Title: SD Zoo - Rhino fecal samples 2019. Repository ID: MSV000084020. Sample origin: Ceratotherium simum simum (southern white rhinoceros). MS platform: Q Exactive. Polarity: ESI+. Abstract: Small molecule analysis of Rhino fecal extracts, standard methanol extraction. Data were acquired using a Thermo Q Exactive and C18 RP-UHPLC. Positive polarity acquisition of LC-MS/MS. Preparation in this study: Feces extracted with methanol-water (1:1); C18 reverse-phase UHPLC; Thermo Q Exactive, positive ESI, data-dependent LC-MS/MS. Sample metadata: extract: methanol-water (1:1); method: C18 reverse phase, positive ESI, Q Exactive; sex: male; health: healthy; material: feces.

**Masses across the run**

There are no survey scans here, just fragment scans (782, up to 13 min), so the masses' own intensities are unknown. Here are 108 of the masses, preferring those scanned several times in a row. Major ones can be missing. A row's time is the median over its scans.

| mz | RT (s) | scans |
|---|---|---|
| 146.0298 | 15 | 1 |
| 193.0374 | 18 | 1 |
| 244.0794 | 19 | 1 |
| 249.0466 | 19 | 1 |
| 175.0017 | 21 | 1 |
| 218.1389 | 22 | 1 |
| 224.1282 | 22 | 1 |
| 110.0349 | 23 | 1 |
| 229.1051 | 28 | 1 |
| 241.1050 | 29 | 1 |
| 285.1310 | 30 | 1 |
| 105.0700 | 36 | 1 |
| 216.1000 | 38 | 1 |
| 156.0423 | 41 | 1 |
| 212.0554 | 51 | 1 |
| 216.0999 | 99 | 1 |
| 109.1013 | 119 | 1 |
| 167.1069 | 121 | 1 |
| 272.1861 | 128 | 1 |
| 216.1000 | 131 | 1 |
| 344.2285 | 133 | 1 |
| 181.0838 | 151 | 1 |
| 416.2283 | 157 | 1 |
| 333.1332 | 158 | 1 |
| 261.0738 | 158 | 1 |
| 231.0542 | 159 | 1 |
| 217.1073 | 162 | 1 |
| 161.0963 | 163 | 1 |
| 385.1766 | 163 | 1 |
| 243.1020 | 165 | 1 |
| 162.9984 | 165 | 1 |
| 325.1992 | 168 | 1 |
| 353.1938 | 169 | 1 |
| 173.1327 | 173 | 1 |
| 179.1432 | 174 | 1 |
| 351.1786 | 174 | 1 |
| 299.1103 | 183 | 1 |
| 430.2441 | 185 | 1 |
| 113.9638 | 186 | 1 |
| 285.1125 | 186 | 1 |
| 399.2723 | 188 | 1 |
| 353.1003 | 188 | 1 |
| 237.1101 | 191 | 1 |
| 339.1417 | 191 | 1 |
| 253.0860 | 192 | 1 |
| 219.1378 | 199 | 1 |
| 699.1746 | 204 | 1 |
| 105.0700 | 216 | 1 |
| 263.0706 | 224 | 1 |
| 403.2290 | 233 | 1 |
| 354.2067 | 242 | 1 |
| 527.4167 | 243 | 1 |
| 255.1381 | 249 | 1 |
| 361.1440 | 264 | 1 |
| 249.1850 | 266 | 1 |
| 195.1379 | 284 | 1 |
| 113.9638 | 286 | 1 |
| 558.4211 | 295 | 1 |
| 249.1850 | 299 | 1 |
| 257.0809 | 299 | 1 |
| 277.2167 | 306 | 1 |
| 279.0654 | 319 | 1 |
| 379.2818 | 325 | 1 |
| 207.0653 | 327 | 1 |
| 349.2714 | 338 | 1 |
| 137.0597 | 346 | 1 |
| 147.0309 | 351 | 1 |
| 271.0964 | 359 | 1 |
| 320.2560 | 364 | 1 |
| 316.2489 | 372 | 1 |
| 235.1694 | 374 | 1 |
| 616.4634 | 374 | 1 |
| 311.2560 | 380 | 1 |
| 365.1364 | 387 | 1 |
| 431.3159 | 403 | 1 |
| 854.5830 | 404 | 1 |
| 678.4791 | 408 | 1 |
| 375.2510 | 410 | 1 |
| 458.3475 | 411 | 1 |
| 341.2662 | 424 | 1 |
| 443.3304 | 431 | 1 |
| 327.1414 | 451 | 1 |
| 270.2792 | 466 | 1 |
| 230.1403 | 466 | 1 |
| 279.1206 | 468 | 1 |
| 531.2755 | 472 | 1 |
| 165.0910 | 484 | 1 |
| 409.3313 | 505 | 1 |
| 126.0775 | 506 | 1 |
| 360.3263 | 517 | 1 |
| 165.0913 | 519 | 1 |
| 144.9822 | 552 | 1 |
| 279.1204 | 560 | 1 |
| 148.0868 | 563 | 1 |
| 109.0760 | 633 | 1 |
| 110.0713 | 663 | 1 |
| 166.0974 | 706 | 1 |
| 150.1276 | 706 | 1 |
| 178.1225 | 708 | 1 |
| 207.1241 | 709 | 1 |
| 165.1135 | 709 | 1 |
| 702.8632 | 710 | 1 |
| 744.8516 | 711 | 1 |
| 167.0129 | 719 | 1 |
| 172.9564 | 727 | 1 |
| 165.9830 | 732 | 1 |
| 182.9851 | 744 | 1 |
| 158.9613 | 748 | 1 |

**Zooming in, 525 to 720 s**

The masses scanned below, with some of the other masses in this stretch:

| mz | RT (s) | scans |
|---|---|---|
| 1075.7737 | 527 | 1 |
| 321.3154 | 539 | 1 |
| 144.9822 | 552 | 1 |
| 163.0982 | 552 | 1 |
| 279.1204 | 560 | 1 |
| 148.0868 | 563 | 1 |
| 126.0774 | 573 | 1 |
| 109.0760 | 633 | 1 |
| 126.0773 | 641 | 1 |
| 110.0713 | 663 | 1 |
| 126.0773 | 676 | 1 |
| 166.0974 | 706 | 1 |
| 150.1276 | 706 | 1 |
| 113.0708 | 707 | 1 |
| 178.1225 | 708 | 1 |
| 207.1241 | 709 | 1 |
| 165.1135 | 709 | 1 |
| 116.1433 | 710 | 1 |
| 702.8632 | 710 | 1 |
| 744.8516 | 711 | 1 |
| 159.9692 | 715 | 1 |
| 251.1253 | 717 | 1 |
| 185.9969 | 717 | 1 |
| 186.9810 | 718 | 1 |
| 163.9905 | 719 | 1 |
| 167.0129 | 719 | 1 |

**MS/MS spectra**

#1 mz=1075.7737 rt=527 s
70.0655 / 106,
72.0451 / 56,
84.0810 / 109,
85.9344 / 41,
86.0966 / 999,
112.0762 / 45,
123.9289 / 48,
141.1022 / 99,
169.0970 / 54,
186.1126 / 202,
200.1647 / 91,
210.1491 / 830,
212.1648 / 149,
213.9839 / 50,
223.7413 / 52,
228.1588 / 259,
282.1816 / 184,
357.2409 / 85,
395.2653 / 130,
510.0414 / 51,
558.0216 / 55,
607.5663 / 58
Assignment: Ion C57H103N8O11+, likely [M+H]+ of C57H102N8O11; structure open. Estimated probability 0.90.
Candidates for C57H102N8O11 [M+H]+, with the chance of each: CCC(C)CC(C)CC(C)CC1NC(=O)C(C(C)C)N(C)C(=O)C(C(C)CC)OC(=O)C(C(C)(C)O)N(C)C(=O)C(CC(C)C)NC(=O)C(C(C)C)N(C)C(=O)C(C(C)CC)NC(=O)C2CCCN2C(=O)CN(C)C1=O, p=48% | not listed, p=52%
Peaks: 70.0655 C4H8N+ | 72.0451 C3H6NO+ | 84.0810 C5H10N+ | 86.0966 C5H12N+ | 112.0762 C6H10NO+ | 141.1022 C7H13N2O+ | 169.0970 C8H13N2O2+ | 186.1126 C9H16NO3+ | 200.1647 C11H22NO2+ | 210.1491 C12H20NO2+ | 212.1648 C12H22NO2+ | 228.1588 C12H22NO3+ | 282.1816 C14H24N3O3+ | 357.2409 C19H29N6O+

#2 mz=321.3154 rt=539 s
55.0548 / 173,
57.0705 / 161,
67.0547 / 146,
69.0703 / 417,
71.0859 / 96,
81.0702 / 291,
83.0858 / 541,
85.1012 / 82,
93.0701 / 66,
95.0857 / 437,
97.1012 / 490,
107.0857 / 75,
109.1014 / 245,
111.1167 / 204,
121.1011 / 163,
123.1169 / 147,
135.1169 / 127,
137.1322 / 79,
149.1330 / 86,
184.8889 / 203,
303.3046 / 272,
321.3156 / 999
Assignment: The ion is C22H41O+. Estimated probability 1.00. Likely class: Fatty Acyls.
Peaks: 55.0548 C4H7+ | 57.0705 C4H9+ | 67.0547 C5H7+ | 69.0703 C5H9+ | 71.0859 C5H11+ | 81.0702 C6H9+ | 83.0858 C6H11+ | 85.1012 C6H13+ | 93.0701 C7H9+ | 95.0857 C7H11+ | 97.1012 C7H13+ | 107.0857 C8H11+ | 109.1014 C8H13+ | 111.1167 C8H15+ | 121.1011 C9H13+ | 123.1169 C9H15+ (C13H26O lost) | 135.1169 C10H15+ (C12H26O lost) | 137.1322 C10H17+ (C12H24O lost) | 149.1330 C11H17+ (C11H24O lost) | 303.3046 C22H39+ (H2O lost) | 321.3156 C22H41O+ (precursor)

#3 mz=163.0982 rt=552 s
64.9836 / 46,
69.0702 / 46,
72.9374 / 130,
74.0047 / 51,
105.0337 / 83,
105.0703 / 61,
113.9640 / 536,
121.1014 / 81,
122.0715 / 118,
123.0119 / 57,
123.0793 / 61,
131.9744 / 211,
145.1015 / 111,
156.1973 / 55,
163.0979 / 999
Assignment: The ion is C8H11N4+. A better scan would help confirm this.

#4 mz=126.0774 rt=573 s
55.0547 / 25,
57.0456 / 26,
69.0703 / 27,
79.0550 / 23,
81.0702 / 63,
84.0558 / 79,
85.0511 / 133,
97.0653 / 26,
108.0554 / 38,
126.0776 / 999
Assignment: The ion is C4H8N5+. Estimated probability 0.99.
Peaks: 57.0456 C2H5N2+ (C2H3N3 lost) | 84.0558 C3H6N3+ (CH2N2 lost) | 126.0776 C4H8N5+ (precursor)

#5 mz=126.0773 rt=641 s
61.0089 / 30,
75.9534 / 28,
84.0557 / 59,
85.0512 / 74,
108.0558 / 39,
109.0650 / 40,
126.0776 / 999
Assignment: The ion is C4H8N5+.

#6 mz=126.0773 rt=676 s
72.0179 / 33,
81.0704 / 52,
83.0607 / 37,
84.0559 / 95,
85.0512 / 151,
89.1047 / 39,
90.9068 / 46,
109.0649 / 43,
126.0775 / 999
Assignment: The ion is C4H8N5+.

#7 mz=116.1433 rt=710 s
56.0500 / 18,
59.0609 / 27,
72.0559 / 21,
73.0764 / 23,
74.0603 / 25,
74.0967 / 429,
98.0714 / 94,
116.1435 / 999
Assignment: Ion C7H18N+, likely [M+H]+ of C7H17N; structure open. Estimated probability 0.91. Likely class: Organonitrogen compounds.
Peaks: 74.0967 C4H12N+ (C3H6 lost) | 116.1435 C7H18N+ (precursor)

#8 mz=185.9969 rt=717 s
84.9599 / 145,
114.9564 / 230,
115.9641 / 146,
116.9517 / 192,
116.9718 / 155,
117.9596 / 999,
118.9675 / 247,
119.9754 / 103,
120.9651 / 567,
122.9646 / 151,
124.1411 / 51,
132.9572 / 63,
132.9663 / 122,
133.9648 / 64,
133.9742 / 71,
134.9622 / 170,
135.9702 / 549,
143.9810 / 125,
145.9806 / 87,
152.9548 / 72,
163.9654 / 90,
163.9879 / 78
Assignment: Reads as inorganic or metal-containing ion. Estimated probability 0.80.

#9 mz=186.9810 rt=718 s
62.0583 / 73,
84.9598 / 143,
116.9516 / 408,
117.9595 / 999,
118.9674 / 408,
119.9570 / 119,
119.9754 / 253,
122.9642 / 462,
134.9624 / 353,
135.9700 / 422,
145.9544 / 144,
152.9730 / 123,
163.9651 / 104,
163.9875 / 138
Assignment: Reads as inorganic or metal-containing ion. Estimated probability 0.80.

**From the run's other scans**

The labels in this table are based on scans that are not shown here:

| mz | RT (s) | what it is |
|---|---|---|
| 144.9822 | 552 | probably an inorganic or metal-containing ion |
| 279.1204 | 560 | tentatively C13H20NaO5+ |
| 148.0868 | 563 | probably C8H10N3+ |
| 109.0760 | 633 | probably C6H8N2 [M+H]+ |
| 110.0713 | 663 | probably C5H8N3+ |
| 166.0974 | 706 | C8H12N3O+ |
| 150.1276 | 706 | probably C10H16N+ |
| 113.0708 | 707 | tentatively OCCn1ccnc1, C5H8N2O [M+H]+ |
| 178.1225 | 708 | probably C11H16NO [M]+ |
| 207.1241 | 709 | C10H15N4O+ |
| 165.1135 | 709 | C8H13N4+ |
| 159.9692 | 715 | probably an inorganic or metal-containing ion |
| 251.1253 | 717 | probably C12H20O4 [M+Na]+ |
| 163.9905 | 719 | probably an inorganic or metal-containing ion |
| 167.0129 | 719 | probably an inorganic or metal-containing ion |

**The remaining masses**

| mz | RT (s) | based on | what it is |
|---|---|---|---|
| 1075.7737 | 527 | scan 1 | probably C57H102N8O11 [M+H]+ |
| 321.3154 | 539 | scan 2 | C22H41O+ |
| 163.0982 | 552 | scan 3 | probably C8H11N4+ |
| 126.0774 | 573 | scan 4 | C4H8N5+ |
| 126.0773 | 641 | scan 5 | probably C4H8N5+ |
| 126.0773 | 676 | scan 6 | probably C4H8N5+ |
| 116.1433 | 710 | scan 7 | probably C7H17N [M+H]+ |
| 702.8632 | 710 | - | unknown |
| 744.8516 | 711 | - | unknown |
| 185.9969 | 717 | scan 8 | probably an inorganic or metal-containing ion |
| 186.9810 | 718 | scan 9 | probably an inorganic or metal-containing ion |